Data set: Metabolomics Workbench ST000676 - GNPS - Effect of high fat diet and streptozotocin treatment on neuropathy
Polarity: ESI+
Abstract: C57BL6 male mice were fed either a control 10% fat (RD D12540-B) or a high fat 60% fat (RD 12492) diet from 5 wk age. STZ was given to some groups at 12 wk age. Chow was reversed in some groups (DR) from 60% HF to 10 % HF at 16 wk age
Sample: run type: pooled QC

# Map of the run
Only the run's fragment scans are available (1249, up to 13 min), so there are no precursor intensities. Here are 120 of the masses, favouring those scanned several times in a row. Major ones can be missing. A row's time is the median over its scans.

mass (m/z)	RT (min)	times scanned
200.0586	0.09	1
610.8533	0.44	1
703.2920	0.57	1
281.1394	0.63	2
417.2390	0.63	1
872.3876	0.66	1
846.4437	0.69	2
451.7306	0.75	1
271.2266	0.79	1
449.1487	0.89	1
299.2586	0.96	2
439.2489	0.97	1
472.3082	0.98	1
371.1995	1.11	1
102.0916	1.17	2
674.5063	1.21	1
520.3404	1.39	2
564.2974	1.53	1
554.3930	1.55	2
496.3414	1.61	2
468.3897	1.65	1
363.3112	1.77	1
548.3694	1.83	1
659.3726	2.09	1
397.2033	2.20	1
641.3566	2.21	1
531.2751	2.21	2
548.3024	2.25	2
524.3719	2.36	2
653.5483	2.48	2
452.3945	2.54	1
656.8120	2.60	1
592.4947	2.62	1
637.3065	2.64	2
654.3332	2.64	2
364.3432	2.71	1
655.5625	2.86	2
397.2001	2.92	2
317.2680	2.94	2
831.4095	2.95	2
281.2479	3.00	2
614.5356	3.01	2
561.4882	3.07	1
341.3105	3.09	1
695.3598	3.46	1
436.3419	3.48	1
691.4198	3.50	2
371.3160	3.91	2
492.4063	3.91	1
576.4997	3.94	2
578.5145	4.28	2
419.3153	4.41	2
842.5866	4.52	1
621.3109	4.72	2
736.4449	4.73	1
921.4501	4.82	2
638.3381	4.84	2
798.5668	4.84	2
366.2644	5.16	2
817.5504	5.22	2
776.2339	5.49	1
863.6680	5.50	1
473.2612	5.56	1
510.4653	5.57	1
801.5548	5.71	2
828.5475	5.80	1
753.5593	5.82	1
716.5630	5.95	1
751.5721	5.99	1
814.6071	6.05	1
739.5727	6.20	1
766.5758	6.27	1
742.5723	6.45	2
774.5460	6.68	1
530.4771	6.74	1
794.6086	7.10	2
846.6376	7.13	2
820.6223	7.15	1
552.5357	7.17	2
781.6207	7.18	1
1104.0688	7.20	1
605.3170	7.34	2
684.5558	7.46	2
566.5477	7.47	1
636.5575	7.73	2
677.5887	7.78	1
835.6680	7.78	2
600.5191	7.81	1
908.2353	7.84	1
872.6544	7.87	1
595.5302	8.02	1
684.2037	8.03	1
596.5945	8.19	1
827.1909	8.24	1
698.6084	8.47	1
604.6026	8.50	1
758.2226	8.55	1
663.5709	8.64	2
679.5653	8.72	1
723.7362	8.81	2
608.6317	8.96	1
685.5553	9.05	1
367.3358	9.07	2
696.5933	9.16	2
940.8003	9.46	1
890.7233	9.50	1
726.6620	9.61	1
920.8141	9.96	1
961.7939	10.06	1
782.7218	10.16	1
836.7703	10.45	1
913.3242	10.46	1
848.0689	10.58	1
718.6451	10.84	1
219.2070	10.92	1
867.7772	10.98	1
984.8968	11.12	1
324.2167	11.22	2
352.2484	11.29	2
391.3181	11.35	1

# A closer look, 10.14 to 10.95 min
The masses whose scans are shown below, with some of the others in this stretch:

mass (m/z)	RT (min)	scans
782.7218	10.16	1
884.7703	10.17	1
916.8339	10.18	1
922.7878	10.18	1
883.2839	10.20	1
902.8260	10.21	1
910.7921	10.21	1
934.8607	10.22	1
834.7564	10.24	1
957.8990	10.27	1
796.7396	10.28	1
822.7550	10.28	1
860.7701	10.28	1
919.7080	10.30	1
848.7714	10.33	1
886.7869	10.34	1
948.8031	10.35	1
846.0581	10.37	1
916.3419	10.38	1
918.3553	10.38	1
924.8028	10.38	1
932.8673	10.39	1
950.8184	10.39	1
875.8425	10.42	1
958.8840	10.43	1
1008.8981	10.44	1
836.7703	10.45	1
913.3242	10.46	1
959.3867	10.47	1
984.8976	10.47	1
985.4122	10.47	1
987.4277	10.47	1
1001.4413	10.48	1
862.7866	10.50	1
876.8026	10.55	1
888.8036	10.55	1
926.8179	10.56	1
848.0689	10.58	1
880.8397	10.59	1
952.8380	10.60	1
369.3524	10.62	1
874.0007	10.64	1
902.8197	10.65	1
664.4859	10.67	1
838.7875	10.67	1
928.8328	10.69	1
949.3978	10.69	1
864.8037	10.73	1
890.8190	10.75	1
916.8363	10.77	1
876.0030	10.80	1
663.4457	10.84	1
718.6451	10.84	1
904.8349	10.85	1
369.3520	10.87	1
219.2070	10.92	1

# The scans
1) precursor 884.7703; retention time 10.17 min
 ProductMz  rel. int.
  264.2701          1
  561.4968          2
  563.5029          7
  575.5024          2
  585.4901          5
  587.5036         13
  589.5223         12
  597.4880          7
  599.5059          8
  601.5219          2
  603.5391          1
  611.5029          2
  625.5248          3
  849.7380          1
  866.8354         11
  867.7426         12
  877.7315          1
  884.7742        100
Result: Ion formula C56H102NO6+; adduct and structure open. Estimated probability 0.99. Likely class: Glycerolipids.
Assigned peaks:
m/z 264.2701 C18H34N+
m/z 563.5029 C36H67O4+
m/z 575.5024 C37H67O4+
m/z 585.4901 C38H65O4+
m/z 587.5036 C38H67O4+
m/z 589.5223 C38H69O4+
m/z 597.4880 C39H65O4+
m/z 599.5059 C39H67O4+
m/z 601.5219 C39H69O4+
m/z 611.5029 C40H67O4+
m/z 849.7380 C56H97O5+ (loss of H2O + NH3)
m/z 867.7426 C56H99O6+ (loss of NH3)
m/z 884.7742 C56H102NO6+ precursor

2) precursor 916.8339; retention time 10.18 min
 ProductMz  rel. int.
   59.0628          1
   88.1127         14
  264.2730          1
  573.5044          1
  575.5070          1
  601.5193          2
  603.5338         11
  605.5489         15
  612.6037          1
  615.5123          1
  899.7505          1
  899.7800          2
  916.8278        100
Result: Ion formula C58H110NO6+; adduct and structure open. Estimated probability 0.95. Likely class: Glycerolipids.
Assigned peaks:
m/z 601.5193 C39H69O4+
m/z 603.5338 C39H71O4+
m/z 605.5489 C39H73O4+
m/z 916.8278 C58H110NO6+ precursor

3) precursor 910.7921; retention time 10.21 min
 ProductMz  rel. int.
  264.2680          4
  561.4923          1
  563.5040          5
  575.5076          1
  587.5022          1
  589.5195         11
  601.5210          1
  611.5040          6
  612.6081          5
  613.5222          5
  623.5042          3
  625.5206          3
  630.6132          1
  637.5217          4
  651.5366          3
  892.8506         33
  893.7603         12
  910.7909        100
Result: triacylglycerol; TG 55:6; C58H100O6; [M+NH4]+.
Assigned peaks:
m/z 264.2680 C18H34N+
m/z 563.5040 C36H67O4+
m/z 589.5195 C38H69O4+
m/z 601.5210 C39H69O4+
m/z 611.5040 C40H67O4+
m/z 612.6081 C42H78NO+
m/z 613.5222 C40H69O4+
m/z 623.5042 C41H67O4+
m/z 625.5206 C41H69O4+
m/z 637.5217 C42H69O4+
m/z 651.5366 C43H71O4+
m/z 893.7603 C58H101O6+ (loss of NH3)
m/z 910.7909 C58H104NO6+ precursor

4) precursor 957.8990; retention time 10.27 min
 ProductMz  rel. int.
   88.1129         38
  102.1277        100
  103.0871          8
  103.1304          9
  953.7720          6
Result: Low-mass fragments fit 103.0871 C4H11N2O+, 102.1277 C6H16N+, 88.1129 C5H14N+.

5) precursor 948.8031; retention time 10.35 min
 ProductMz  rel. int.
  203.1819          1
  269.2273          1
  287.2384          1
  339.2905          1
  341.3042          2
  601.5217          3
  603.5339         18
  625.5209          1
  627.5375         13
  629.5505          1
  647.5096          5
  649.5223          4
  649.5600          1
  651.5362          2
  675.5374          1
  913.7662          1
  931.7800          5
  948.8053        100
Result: Ion formula C61H106NO6+; adduct and structure open. Estimated probability 1.00. Likely class: Glycerolipids.
Assigned peaks:
m/z 269.2273 C20H29+
m/z 287.2384 C20H31O+
m/z 339.2905 C21H39O3+
m/z 341.3042 C21H41O3+
m/z 603.5339 C39H71O4+
m/z 625.5209 C41H69O4+
m/z 629.5505 C41H73O4+
m/z 647.5096 C39H69NO6+•
m/z 649.5223 C43H69O4+
m/z 651.5362 C43H71O4+
m/z 931.7800 C61H103O6+ (loss of NH3)
m/z 948.8053 C61H106NO6+ precursor

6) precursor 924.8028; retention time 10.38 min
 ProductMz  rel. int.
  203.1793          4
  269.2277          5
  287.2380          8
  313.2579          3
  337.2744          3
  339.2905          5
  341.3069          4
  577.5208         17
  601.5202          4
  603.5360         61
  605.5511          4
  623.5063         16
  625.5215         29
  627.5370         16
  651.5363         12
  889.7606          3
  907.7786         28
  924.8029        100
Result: [M+NH4]+ of TG 56:6, C59H102O6 (rule-based lipid annotation).
Assigned peaks:
m/z 203.1793 C15H23+
m/z 269.2277 C20H29+
m/z 287.2380 C20H31O+
m/z 337.2744 C21H37O3+
m/z 339.2905 C21H39O3+
m/z 341.3069 C21H41O3+
m/z 577.5208 C37H69O4+
m/z 601.5202 C39H69O4+
m/z 603.5360 C39H71O4+
m/z 605.5511 C39H73O4+
m/z 623.5063 C41H67O4+
m/z 625.5215 C41H69O4+
m/z 627.5370 C41H71O4+
m/z 651.5363 C43H71O4+
m/z 889.7606 C59H101O5+ (loss of H2O + NH3)
m/z 907.7786 C59H103O6+ (loss of NH3)
m/z 924.8029 C59H106NO6+ precursor

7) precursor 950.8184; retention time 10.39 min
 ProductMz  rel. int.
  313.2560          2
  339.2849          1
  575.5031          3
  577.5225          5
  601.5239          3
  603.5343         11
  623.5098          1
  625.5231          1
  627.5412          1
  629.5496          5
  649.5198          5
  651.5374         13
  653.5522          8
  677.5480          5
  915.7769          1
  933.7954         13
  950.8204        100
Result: Ion formula C61H108NO6+; adduct and structure open. Estimated probability 1.00. Likely class: Glycerolipids.
Assigned peaks:
m/z 575.5031 C37H67O4+
m/z 577.5225 C40H67NO+•
m/z 601.5239 C42H67NO+•
m/z 603.5343 C39H71O4+
m/z 629.5496 C41H73O4+
m/z 649.5198 C43H69O4+
m/z 651.5374 C43H71O4+
m/z 653.5522 C43H73O4+
m/z 677.5480 C45H73O4+
m/z 915.7769 C61H103O5+ (loss of H2O + NH3)
m/z 933.7954 C61H105O6+ (loss of NH3)
m/z 950.8204 C61H108NO6+ precursor

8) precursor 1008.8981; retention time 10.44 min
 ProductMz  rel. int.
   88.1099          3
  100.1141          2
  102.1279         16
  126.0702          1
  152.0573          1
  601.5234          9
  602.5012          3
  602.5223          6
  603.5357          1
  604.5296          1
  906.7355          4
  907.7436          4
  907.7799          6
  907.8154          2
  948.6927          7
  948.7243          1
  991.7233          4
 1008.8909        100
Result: Best ion formula, uncertain: C65H118NO6+.

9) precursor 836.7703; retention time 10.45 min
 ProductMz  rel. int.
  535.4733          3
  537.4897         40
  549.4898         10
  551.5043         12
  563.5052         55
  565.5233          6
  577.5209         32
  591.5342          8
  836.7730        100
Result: [M+NH4]+ of TG 49:1, C52H98O6 (rule-based lipid annotation).
Assigned peaks:
m/z 535.4733 C34H63O4+
m/z 537.4897 C34H65O4+
m/z 549.4898 C35H65O4+
m/z 551.5043 C35H67O4+
m/z 563.5052 C36H67O4+
m/z 577.5209 C37H69O4+
m/z 591.5342 C38H71O4+
m/z 836.7730 C52H102NO6+ precursor

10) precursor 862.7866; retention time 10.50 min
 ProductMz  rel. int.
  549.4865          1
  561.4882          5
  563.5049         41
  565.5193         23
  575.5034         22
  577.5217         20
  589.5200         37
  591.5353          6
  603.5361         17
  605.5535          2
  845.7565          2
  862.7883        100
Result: triacylglycerol; TG 51:2; C54H100O6; [M+NH4]+.
Assigned peaks:
m/z 561.4882 C36H65O4+
m/z 563.5049 C36H67O4+
m/z 565.5193 C36H69O4+
m/z 575.5034 C37H67O4+
m/z 577.5217 C37H69O4+
m/z 589.5200 C38H69O4+
m/z 591.5353 C38H71O4+
m/z 603.5361 C39H71O4+
m/z 605.5535 C39H73O4+
m/z 845.7565 C54H101O6+ (loss of NH3)
m/z 862.7883 C54H104NO6+ precursor

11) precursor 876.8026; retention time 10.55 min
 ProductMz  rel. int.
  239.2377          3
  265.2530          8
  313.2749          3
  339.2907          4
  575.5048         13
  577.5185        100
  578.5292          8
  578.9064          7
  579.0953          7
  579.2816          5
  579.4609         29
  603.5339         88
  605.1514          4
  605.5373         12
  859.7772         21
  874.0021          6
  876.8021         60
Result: Level 3: TG 52:2 | C55H102O6 | [M+NH4]+.
Assigned peaks:
m/z 265.2530 C18H33O+
m/z 339.2907 C21H39O3+
m/z 575.5048 C37H67O4+
m/z 577.5185 C37H69O4+
m/z 579.4609 C35H63O6+
m/z 603.5339 C39H71O4+
m/z 605.5373 C38H71NO4+•
m/z 859.7772 C55H103O6+ (loss of NH3)
m/z 876.8021 C55H106NO6+ precursor

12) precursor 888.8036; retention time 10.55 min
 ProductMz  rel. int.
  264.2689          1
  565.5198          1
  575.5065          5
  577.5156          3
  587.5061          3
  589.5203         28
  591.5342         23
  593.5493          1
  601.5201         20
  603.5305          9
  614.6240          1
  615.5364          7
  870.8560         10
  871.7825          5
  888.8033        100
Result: Lipid: TG 53:3 (C56H102O6, [M+NH4]+).
Assigned peaks:
m/z 575.5065 C37H67O4+
m/z 587.5061 C38H67O4+
m/z 589.5203 C38H69O4+
m/z 591.5342 C38H71O4+
m/z 601.5201 C39H69O4+
m/z 614.6240 C42H80NO+
m/z 615.5364 C40H71O4+
m/z 888.8033 C56H106NO6+ precursor

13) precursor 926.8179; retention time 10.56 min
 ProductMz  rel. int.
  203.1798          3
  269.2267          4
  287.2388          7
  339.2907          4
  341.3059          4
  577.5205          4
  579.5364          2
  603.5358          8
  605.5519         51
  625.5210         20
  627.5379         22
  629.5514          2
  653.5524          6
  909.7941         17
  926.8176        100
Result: [M+NH4]+ of TG 56:5, C59H104O6 (rule-based lipid annotation).
Assigned peaks:
m/z 203.1798 C15H23+
m/z 269.2267 C20H29+
m/z 339.2907 C21H39O3+
m/z 341.3059 C21H41O3+
m/z 577.5205 C37H69O4+
m/z 579.5364 C37H71O4+
m/z 603.5358 C39H71O4+
m/z 605.5519 C39H73O4+
m/z 625.5210 C41H69O4+
m/z 627.5379 C41H71O4+
m/z 653.5524 C43H73O4+
m/z 909.7941 C59H105O6+ (loss of NH3)
m/z 926.8176 C59H108NO6+ precursor

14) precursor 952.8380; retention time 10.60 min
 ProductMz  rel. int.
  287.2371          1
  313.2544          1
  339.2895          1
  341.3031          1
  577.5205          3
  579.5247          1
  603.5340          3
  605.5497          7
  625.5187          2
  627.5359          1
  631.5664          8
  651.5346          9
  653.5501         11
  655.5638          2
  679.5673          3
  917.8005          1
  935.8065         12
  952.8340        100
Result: triacylglycerol; TG 58:6; C61H106O6; [M+NH4]+. Only the total of carbons and double bonds is known.
Assigned peaks:
m/z 287.2371 C20H31O+
m/z 313.2544 C22H33O+
m/z 339.2895 C21H39O3+
m/z 577.5205 C37H69O4+
m/z 603.5340 C39H71O4+
m/z 605.5497 C39H73O4+
m/z 625.5187 C41H69O4+
m/z 627.5359 C41H71O4+
m/z 631.5664 C41H75O4+
m/z 651.5346 C43H71O4+
m/z 653.5501 C43H73O4+
m/z 655.5638 C43H75O4+
m/z 679.5673 C45H75O4+
m/z 917.8005 C61H105O5+ (loss of H2O + NH3)
m/z 935.8065 C61H107O6+ (loss of NH3)
m/z 952.8340 C61H110NO6+ precursor

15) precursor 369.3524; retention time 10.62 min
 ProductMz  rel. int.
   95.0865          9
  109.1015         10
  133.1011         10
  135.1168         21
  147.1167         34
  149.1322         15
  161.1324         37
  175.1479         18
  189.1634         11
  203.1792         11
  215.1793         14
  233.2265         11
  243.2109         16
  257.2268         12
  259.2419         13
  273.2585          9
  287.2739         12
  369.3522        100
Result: Ion formula C27H45+; adduct and structure open. Estimated probability 1.00. Likely class: Steroids and steroid derivatives.
Assigned peaks:
m/z 95.0865 C7H11+
m/z 109.1015 C8H13+
m/z 133.1011 C10H13+
m/z 135.1168 C10H15+
m/z 147.1167 C11H15+
m/z 149.1322 C11H17+
m/z 161.1324 C12H17+
m/z 175.1479 C13H19+
m/z 189.1634 C14H21+
m/z 203.1792 C15H23+
m/z 215.1793 C16H23+
m/z 233.2265 C17H29+
m/z 243.2109 C18H27+
m/z 257.2268 C19H29+
m/z 259.2419 C19H31+
m/z 273.2585 C20H33+ (loss of C7H12)
m/z 287.2739 C21H35+ (loss of C6H10)
m/z 369.3522 C27H45+ precursor

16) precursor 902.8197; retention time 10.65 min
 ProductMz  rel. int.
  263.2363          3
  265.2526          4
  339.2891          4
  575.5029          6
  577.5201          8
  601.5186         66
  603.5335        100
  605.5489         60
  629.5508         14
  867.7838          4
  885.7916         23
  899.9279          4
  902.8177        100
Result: Level 3: TG 54:3 | C57H104O6 | [M+NH4]+.
Assigned peaks:
m/z 575.5029 C37H67O4+
m/z 577.5201 C37H69O4+
m/z 601.5186 C39H69O4+
m/z 603.5335 C39H71O4+
m/z 605.5489 C39H73O4+
m/z 629.5508 C41H73O4+
m/z 885.7916 C57H105O6+ (loss of NH3)
m/z 902.8177 C57H108NO6+ precursor

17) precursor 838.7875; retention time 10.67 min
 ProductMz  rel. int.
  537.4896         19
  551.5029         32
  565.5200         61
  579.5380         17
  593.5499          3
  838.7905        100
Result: Level 3: TG 49:0 | C52H100O6 | [M+NH4]+. Sum composition; the individual chains are not resolved.
Assigned peaks:
m/z 537.4896 C34H65O4+
m/z 551.5029 C35H67O4+
m/z 565.5200 C36H69O4+
m/z 579.5380 C37H71O4+
m/z 593.5499 C38H73O4+
m/z 838.7905 C52H104NO6+ precursor

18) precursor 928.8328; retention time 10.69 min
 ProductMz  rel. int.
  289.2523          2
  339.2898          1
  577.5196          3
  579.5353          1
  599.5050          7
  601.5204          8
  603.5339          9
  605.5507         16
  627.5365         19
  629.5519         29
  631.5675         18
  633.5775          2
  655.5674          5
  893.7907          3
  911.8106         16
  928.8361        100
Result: Level 3: TG 56:4 | C59H106O6 | [M+NH4]+. Sum composition; the individual chains are not resolved.
Assigned peaks:
m/z 289.2523 C20H33O+
m/z 577.5196 C37H69O4+
m/z 579.5353 C37H71O4+
m/z 599.5050 C39H67O4+
m/z 601.5204 C39H69O4+
m/z 603.5339 C39H71O4+
m/z 605.5507 C39H73O4+
m/z 627.5365 C41H71O4+
m/z 629.5519 C41H73O4+
m/z 631.5675 C41H75O4+
m/z 655.5674 C43H75O4+
m/z 911.8106 C59H107O6+ (loss of NH3)
m/z 928.8361 C59H110NO6+ precursor

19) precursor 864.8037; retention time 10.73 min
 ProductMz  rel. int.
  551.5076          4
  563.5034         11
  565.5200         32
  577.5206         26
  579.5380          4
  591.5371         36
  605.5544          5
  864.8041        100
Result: Level 3: TG 51:1 | C54H102O6 | [M+NH4]+.
Assigned peaks:
m/z 563.5034 C36H67O4+
m/z 565.5200 C36H69O4+
m/z 577.5206 C37H69O4+
m/z 579.5380 C37H71O4+
m/z 591.5371 C38H71O4+
m/z 864.8041 C54H106NO6+ precursor

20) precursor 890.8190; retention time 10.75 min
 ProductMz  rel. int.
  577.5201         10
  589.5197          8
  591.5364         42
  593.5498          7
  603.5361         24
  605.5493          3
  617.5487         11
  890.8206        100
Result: Level 3: TG 53:2 | C56H104O6 | [M+NH4]+. Only the total of carbons and double bonds is known.
Assigned peaks:
m/z 577.5201 C37H69O4+
m/z 589.5197 C38H69O4+
m/z 591.5364 C38H71O4+
m/z 593.5498 C38H73O4+
m/z 603.5361 C39H71O4+
m/z 605.5493 C39H73O4+
m/z 617.5487 C40H73O4+
m/z 890.8206 C56H108NO6+ precursor

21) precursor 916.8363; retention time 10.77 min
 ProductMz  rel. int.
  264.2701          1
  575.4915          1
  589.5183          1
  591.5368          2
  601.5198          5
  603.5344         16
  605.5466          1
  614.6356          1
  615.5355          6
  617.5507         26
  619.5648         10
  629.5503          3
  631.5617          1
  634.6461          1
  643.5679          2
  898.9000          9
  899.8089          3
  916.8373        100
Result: [M+NH4]+ of TG 55:3, C58H106O6 (rule-based lipid annotation).
Assigned peaks:
m/z 264.2701 C18H34N+
m/z 589.5183 C38H69O4+
m/z 591.5368 C38H71O4+
m/z 601.5198 C39H69O4+
m/z 603.5344 C39H71O4+
m/z 615.5355 C40H71O4+
m/z 617.5507 C40H73O4+
m/z 619.5648 C40H75O4+
m/z 629.5503 C41H73O4+
m/z 643.5679 C42H75O4+
m/z 899.8089 C58H107O6+ (loss of NH3)
m/z 916.8373 C58H110NO6+ precursor

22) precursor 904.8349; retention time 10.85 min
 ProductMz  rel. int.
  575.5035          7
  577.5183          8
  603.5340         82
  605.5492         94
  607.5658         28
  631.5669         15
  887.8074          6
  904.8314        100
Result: Level 3: TG 54:2 | C57H106O6 | [M+NH4]+.
Assigned peaks:
m/z 575.5035 C37H67O4+
m/z 577.5183 C37H69O4+
m/z 603.5340 C39H71O4+
m/z 605.5492 C39H73O4+
m/z 607.5658 C39H75O4+
m/z 631.5669 C41H75O4+
m/z 887.8074 C57H107O6+ (loss of NH3)
m/z 904.8314 C57H110NO6+ precursor

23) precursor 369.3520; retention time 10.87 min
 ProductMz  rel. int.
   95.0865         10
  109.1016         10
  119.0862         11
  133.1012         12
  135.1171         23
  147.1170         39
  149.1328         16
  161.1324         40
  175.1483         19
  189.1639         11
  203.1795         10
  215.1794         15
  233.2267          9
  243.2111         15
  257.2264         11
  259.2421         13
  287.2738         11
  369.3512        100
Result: Ion formula C27H45+; adduct and structure open. Estimated probability 1.00. Likely class: Steroids and steroid derivatives.
Assigned peaks:
m/z 95.0865 C7H11+
m/z 109.1016 C8H13+
m/z 119.0862 C9H11+
m/z 133.1012 C10H13+
m/z 135.1171 C10H15+
m/z 147.1170 C11H15+
m/z 149.1328 C11H17+
m/z 161.1324 C12H17+
m/z 175.1483 C13H19+
m/z 189.1639 C14H21+
m/z 203.1795 C15H23+
m/z 215.1794 C16H23+
m/z 233.2267 C17H29+
m/z 243.2111 C18H27+
m/z 257.2264 C19H29+
m/z 259.2421 C19H31+
m/z 287.2738 C21H35+ (loss of C6H10)
m/z 369.3512 C27H45+ precursor

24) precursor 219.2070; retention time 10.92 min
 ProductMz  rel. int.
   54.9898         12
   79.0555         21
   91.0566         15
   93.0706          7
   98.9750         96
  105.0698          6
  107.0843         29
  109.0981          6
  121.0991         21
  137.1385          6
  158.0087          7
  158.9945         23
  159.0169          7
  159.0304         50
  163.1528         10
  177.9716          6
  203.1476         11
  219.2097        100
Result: Not annotated.

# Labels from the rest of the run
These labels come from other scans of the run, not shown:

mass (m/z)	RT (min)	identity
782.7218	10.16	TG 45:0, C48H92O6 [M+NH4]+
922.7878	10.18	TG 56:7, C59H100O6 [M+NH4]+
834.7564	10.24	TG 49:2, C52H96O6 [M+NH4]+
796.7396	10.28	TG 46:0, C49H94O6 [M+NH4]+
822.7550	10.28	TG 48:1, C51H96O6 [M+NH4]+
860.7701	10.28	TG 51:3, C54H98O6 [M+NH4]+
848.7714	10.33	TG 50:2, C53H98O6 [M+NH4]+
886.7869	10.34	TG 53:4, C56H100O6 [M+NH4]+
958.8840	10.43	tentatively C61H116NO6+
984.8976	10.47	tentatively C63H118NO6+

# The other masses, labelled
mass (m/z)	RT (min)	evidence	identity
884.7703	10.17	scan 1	C56H102NO6+
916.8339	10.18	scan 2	C58H110NO6+
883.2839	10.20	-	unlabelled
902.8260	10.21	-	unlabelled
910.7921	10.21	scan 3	TG 55:6, C58H100O6 [M+NH4]+
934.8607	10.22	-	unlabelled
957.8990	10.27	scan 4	unlabelled
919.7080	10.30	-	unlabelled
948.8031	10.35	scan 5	C61H106NO6+
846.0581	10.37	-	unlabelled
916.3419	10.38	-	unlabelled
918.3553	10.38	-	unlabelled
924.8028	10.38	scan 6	TG 56:6, C59H102O6 [M+NH4]+
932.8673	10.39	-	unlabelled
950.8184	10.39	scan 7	C61H108NO6+
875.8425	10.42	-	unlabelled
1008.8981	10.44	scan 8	tentatively C65H118NO6+
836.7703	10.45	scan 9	TG 49:1, C52H98O6 [M+NH4]+
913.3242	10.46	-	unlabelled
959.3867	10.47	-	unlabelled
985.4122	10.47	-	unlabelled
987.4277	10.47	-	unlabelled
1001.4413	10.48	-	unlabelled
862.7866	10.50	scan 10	TG 51:2, C54H100O6 [M+NH4]+
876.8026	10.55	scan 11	TG 52:2, C55H102O6 [M+NH4]+
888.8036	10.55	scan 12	TG 53:3, C56H102O6 [M+NH4]+
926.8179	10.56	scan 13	TG 56:5, C59H104O6 [M+NH4]+
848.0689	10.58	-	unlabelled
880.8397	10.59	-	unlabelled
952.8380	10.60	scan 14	TG 58:6, C61H106O6 [M+NH4]+
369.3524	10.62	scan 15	C27H45+
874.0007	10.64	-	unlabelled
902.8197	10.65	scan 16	TG 54:3, C57H104O6 [M+NH4]+
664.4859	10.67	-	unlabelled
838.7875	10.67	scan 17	TG 49:0, C52H100O6 [M+NH4]+
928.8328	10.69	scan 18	TG 56:4, C59H106O6 [M+NH4]+
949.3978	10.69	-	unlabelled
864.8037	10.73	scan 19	TG 51:1, C54H102O6 [M+NH4]+
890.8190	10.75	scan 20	TG 53:2, C56H104O6 [M+NH4]+
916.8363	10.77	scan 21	TG 55:3, C58H106O6 [M+NH4]+
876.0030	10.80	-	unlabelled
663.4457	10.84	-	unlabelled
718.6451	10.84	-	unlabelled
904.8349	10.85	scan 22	TG 54:2, C57H106O6 [M+NH4]+
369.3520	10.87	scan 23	C27H45+
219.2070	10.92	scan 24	unlabelled